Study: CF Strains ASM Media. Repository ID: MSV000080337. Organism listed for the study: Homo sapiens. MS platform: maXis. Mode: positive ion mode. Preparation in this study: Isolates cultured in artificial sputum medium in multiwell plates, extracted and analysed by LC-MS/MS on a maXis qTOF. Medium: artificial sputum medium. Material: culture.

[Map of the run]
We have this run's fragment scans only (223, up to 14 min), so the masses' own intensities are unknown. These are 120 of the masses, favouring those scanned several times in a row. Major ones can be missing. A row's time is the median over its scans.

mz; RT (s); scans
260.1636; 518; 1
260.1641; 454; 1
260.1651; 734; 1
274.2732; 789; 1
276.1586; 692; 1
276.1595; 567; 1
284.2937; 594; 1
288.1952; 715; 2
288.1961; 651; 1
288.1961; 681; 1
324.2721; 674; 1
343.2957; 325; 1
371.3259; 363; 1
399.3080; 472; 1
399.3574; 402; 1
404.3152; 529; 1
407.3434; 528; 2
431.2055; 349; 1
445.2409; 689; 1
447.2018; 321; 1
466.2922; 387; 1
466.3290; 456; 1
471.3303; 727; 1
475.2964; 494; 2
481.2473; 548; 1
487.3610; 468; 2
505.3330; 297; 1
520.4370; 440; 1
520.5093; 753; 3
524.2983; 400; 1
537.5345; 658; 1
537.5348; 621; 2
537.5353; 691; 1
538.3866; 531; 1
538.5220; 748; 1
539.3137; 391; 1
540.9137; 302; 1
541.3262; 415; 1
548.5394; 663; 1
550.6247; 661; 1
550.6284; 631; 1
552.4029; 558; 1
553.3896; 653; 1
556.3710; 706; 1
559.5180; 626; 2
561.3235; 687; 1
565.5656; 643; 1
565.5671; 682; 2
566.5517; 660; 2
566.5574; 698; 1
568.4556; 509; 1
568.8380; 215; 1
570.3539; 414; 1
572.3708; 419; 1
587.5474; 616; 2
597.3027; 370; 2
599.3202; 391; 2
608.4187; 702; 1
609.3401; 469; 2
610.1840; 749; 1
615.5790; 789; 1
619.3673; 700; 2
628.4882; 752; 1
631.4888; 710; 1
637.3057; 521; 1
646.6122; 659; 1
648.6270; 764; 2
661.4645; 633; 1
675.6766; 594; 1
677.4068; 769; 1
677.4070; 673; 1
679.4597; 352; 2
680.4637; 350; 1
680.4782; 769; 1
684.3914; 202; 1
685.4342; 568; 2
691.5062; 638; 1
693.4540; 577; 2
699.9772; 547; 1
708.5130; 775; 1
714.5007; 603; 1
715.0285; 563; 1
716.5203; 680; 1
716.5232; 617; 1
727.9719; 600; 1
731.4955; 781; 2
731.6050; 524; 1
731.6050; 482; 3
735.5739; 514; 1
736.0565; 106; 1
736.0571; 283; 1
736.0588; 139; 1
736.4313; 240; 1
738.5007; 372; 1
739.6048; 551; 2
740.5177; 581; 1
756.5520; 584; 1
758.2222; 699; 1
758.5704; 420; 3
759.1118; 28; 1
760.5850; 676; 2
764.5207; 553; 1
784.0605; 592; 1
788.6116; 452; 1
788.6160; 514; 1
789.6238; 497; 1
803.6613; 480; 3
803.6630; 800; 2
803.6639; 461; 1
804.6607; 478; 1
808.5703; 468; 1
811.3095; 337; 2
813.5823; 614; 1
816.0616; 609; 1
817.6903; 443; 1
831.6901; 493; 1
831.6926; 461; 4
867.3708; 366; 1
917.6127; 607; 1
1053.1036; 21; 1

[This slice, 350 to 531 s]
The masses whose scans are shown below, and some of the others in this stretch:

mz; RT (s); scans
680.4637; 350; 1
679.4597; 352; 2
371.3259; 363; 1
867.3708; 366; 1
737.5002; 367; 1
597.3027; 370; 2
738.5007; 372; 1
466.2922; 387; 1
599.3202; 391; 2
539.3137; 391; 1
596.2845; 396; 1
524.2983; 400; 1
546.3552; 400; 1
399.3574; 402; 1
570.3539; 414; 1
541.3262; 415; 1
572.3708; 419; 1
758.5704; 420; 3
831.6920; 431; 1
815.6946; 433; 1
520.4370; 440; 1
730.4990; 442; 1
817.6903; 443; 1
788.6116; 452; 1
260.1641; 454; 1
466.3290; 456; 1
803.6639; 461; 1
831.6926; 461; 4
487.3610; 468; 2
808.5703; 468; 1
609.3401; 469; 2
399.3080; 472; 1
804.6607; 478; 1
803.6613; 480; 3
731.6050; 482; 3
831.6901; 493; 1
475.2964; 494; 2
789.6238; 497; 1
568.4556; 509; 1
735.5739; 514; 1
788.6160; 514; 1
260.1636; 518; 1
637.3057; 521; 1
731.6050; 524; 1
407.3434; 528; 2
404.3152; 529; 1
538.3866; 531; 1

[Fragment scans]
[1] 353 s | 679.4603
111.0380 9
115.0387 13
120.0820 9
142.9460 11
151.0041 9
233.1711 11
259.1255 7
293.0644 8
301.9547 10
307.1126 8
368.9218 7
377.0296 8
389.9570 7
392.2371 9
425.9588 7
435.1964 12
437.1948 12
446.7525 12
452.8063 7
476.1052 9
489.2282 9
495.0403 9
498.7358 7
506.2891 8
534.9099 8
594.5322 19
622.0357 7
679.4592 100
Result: Fragments with one fitting formula: 120.0820 C8H10N+, 115.0387 C5H7O3+. Often a marker: 120.0820 (phenylalanine immonium); isomers are possible.

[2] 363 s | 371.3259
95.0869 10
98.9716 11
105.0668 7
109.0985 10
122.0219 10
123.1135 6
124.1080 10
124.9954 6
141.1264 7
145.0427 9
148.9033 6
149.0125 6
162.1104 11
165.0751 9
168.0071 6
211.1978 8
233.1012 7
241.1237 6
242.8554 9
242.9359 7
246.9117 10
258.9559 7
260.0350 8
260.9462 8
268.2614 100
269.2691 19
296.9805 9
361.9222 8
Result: Ion formula probably C21H43N2O3+.
Peak assignments:
  95.0869 = C7H11+
  105.0668 = C3H9N2O2+
  141.1264 = C9H17O+
  268.2614 = C17H34NO+

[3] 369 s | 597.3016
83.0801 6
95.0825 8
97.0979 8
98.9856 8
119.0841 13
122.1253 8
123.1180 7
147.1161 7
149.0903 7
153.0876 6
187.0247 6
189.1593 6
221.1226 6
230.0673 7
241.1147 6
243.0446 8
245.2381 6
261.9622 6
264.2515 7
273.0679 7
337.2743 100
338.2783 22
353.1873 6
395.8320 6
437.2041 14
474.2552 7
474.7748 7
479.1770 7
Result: A weak lead: LPI 18:2, C27H49O12P, [M+H]+.
Peak assignments:
  98.9856 = H4O4P+
  123.1180 = C9H15+
  147.1161 = C11H15+
  187.0247 = C7H7O6+
  337.2743 = C21H37O3+

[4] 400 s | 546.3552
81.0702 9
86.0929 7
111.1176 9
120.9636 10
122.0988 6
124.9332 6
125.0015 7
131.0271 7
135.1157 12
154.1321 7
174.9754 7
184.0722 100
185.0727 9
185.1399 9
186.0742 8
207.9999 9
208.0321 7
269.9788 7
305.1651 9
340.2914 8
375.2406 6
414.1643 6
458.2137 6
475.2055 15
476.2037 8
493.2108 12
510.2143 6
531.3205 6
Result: Ion C28H53NO7P+, likely [M+H]+ of C28H52NO7P; structure open. Likely class: Glycerophospholipids.
Peak assignments:
  81.0702 = C6H9+
  111.1176 = C8H15+
  135.1157 = C10H15+
  184.0722 = C5H15NO4P+
  207.9999 = C5H7NO6P+

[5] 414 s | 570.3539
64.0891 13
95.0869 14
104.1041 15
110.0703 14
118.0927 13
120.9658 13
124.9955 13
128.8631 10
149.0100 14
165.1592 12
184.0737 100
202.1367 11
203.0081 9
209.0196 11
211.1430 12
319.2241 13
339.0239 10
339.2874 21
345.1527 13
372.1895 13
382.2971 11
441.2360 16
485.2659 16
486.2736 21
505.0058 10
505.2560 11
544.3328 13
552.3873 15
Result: A weak lead: LPC 22:5, C30H52NO7P, [M+H]+.
Peak assignments:
  95.0869 = C7H11+
  184.0737 = C5H15NO4P+
  209.0196 = C6H10O6P+
  339.2874 = C21H39O3+
  382.2971 = C22H40NO4+
  485.2659 = C25H42O7P+

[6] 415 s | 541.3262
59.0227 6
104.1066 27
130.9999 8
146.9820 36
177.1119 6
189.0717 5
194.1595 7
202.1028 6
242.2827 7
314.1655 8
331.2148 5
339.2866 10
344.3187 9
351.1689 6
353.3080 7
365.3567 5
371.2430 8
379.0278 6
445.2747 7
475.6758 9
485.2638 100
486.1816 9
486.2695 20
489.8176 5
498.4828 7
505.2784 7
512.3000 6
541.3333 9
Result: Neutral losses: C4H8 to 485.2638. Fragments with one fitting formula: 104.1066 C5H14NO+. Often a marker: 104.1066 (choline); isomers are possible.

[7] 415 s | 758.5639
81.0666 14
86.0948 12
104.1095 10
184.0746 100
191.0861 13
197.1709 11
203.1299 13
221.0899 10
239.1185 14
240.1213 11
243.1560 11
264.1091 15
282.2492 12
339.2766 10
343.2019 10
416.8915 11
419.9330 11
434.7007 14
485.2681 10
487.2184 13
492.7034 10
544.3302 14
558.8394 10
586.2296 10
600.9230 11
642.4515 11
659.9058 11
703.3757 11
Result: Probably PC 34:2, C42H80NO8P, as [M+H]+. This scan alone may not settle the call.
Peak assignments:
  191.0861 = C15H11+
  240.1213 = C12H18NO4+
  343.2019 = C18H32O4P+
  642.4515 = C35H65NO7P+

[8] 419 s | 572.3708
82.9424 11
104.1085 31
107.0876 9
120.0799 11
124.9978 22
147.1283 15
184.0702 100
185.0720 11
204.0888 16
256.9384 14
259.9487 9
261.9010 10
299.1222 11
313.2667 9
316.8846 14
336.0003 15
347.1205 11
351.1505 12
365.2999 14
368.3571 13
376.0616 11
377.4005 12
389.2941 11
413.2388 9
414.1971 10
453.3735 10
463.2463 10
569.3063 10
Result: Composition C30H55NO7P+; not identified further.

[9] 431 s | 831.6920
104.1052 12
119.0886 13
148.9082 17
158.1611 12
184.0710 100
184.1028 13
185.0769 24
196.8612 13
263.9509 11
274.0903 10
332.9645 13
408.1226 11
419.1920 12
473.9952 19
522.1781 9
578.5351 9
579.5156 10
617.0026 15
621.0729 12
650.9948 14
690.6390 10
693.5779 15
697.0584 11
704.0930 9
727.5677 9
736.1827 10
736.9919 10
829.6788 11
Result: Ion formula probably C47H96N2O7P+.

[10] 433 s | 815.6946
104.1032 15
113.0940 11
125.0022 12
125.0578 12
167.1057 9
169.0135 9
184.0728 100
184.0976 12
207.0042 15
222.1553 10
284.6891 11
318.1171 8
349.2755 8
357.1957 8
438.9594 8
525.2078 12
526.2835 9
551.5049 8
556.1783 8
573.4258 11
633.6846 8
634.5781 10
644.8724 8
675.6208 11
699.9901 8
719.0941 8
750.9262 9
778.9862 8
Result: A weak lead: SM 42:1;O2, C47H95N2O6P, [M+H]+.
Peak assignments:
  167.1057 = C10H15O2+
  184.0728 = C5H15NO4P+
  184.0976 = C9H14NO3+
  573.4258 = C32H62O6P+

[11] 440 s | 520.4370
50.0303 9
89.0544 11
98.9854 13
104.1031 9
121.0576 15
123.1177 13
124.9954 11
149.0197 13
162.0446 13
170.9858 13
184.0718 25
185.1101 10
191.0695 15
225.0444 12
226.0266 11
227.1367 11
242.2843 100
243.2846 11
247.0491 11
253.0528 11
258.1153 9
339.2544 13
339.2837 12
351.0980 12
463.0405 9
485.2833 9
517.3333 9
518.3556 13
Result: Ion formula probably C32H58NO4+.

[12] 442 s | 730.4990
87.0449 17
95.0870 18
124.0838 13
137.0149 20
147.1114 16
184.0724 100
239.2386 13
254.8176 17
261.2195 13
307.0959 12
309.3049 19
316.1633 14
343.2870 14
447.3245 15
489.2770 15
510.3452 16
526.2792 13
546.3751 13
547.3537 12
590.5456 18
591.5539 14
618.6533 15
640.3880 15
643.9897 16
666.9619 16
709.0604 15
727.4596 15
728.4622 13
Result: A weak lead: PS 33:1, C39H74NO10P, [M+H-H2O]+. This scan alone may not settle the call.
Peak assignments:
  87.0449 = C4H7O2+
  184.0724 = C5H15NO4P+
  239.2386 = C16H31O+
  261.2195 = C18H29O+
  447.3245 = C24H48O5P+
  546.3751 = C25H57NO9P+

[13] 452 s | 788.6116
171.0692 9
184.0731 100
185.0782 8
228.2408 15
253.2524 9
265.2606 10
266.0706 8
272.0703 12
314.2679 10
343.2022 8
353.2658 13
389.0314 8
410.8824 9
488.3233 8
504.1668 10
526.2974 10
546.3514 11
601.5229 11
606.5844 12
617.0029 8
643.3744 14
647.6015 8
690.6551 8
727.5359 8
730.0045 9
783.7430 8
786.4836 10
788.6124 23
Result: A weak lead: PC 36:1, C44H86NO8P, [M+H]+.
Peak assignments:
  184.0731 = C5H15NO4P+
  253.2524 = C17H33O+
  314.2679 = C18H36NO3+
  343.2022 = C18H32O4P+
  353.2658 = C21H37O4+
  546.3514 = C28H53NO7P+
  606.5844 = C39H76NO3+
  647.6015 = C42H79O4+
  788.6124 = C44H87NO8P+ (precursor)

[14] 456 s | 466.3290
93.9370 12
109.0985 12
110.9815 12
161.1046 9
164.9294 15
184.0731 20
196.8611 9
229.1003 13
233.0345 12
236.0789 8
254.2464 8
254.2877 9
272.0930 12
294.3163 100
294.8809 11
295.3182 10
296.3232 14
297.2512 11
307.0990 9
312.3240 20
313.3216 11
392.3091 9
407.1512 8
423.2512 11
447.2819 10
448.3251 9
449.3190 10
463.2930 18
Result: Composition C23H49NO6P+; not identified further.

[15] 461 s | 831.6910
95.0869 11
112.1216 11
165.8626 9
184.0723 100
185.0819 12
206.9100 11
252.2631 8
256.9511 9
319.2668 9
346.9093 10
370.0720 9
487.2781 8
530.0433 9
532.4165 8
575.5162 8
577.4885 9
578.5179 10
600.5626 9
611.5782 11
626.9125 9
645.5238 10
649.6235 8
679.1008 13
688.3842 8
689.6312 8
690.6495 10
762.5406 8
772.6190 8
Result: Ion formula probably C47H96N2O7P+.
Peak assignments:
  95.0869 = C7H11+
  184.0723 = C5H15NO4P+
  185.0819 = C9H13O4+
  575.5162 = C34H72O4P+
  645.5238 = C37H74O6P+
  690.6495 = C41H89NO4P+
  772.6190 = C44H87NO7P+

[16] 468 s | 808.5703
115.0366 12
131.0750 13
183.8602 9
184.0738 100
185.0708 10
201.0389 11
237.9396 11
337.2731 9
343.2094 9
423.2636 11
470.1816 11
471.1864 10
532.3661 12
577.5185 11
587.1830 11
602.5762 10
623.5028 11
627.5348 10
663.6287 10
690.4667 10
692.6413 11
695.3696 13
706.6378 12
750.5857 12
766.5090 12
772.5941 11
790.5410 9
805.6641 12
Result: Ion C42H83NO11P+, likely [M+H]+ of C42H82NO11P; structure open. Likely class: Glycerophospholipids.
Peak assignments:
  184.0738 = C5H15NO4P+
  201.0389 = C8H9O6+
  237.9396 = C4HNO9P+
  337.2731 = C21H37O3+
  343.2094 = C18H31O6+
  423.2636 = C24H40O4P+
  470.1816 = C18H33NO11P+
  577.5185 = C37H69O4+
  627.5348 = C41H71O4+
  690.4667 = C36H69NO9P+
Candidates, with the chance of each:
  CCCCCCCCCCCCCCCC(=O)OCC(COP(=O)([O-])OCC[N+](C)(C)C)OC(=O)CCCCCCCC1OOC(CCCCCCCC)O1 as [M+H]+, p=0.44
  CCCCCCCCCCCCCCCC(=O)OCC(COP(=O)(O)OCC[N+](C)(C)C)OC(=O)CCCCCCCC1OOOC1CCCCCCCC as [M]+, p=0.04
  other, p=0.52

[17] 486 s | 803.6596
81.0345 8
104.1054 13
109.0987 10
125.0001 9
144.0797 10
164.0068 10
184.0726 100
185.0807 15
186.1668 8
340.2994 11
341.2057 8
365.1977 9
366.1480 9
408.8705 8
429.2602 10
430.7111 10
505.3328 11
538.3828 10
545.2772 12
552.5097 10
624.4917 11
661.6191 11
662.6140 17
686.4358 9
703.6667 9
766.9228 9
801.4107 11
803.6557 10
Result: Composition C45H92N2O7P+; not identified further. This scan alone may not settle the call.
Peak assignments:
  81.0345 = C5H5O+
  125.0001 = C2H6O4P+
  144.0797 = C10H10N+
  184.0726 = C5H15NO4P+
  185.0807 = C9H13O4+
  340.2994 = C24H38N+
  505.3328 = C26H50O7P+
  538.3828 = C27H57NO7P+
  624.4917 = C33H71NO7P+
  703.6667 = C45H87N2O3+
  803.6557 = C45H92N2O7P+ (precursor)

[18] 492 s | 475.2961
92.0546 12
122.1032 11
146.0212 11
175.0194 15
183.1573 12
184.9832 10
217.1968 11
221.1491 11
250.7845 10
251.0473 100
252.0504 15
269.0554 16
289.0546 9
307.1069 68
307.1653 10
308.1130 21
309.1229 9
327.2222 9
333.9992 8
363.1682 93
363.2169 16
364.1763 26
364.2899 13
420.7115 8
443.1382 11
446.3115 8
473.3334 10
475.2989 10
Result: Ion formula probably C28H44O4P+. Much of the strong signal is not assigned to this ion.

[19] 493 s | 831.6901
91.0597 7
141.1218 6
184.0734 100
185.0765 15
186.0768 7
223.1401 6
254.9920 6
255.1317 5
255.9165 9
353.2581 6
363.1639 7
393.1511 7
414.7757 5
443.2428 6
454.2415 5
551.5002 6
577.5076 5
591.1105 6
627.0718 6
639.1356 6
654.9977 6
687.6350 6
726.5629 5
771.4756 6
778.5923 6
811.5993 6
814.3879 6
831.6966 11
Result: Ion formula probably C47H96N2O7P+. This scan alone may not settle the call.
Peak assignments:
  184.0734 = C5H15NO4P+
  551.5002 = C35H67O4+
  831.6966 = C47H96N2O7P+ (precursor)

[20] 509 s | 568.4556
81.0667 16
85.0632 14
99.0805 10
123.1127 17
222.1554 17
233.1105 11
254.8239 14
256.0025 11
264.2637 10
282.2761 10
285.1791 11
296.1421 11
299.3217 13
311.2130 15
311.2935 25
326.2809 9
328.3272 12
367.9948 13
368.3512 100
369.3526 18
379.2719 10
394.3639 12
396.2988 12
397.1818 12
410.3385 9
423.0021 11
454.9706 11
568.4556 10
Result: Ion formula probably C33H62NO6+. This scan alone may not settle the call. Much of the strong signal is not assigned to this ion.

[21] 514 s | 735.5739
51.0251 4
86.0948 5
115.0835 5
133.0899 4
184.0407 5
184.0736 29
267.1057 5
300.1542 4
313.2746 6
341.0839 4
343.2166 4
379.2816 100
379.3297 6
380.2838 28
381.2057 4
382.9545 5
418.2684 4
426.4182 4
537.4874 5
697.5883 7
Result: Ion formula probably C42H80NaO8+. This scan alone may not settle the call.
Peak assignments:
  267.1057 = C10H19O8+
  313.2746 = C19H37O3+

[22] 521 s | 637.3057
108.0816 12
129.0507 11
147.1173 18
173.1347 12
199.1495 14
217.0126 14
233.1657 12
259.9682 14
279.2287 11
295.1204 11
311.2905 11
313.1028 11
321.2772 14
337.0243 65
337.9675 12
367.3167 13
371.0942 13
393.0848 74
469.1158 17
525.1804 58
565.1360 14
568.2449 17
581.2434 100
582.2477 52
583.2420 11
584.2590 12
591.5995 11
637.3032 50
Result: Neutral losses: C4H8 to 581.2434. Fragments with one fitting formula: 147.1173 C11H15+, 108.0816 C7H10N+. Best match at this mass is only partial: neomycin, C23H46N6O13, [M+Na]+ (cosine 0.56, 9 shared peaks).

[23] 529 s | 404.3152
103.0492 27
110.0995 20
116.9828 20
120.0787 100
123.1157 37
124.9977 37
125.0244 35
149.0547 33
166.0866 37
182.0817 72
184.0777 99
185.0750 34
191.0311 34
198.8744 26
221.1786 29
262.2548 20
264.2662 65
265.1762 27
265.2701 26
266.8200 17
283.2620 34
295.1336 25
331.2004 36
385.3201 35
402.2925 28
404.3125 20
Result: Ion formula probably C25H42NO3+.

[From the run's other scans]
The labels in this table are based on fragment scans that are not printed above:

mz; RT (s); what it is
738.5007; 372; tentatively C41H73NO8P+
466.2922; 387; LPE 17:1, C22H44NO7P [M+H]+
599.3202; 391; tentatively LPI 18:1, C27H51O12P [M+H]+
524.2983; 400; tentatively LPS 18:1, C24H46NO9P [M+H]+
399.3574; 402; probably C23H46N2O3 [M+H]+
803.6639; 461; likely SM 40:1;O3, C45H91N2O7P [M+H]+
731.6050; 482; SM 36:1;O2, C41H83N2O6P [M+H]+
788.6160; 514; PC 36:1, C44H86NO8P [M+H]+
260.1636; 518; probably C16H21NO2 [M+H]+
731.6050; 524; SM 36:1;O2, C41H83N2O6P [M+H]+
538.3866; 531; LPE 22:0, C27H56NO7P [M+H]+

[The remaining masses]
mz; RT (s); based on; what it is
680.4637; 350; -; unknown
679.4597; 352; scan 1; unknown
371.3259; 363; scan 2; tentatively C21H43N2O3+
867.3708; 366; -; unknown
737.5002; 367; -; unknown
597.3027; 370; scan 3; tentatively LPI 18:2, C27H49O12P [M+H]+
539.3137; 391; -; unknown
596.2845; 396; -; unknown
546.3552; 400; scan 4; probably C28H52NO7P [M+H]+
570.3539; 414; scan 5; tentatively LPC 22:5, C30H52NO7P [M+H]+
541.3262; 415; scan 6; unknown
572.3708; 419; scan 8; probably C30H55NO7P+
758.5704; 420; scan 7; likely PC 34:2, C42H80NO8P [M+H]+
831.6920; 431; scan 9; tentatively C47H96N2O7P+
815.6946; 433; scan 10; tentatively SM 42:1;O2, C47H95N2O6P [M+H]+
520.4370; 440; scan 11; tentatively C32H58NO4+
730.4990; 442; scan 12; tentatively PS 33:1, C39H74NO10P [M+H-H2O]+
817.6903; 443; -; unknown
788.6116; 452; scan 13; tentatively PC 36:1, C44H86NO8P [M+H]+
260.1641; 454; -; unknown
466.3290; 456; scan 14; probably C23H49NO6P+
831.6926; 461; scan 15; tentatively C47H96N2O7P+
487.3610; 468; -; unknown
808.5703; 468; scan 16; probably C42H82NO11P [M+H]+
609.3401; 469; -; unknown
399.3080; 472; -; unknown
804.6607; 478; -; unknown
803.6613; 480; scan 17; probably C45H92N2O7P+
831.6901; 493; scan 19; tentatively C47H96N2O7P+
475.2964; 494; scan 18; tentatively C28H44O4P+ (the spectrum may be mixed)
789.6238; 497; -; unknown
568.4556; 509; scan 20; tentatively C33H62NO6+ (the spectrum may be mixed)
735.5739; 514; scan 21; tentatively C42H80NaO8+
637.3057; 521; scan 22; unknown
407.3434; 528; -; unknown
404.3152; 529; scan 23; tentatively C25H42NO3+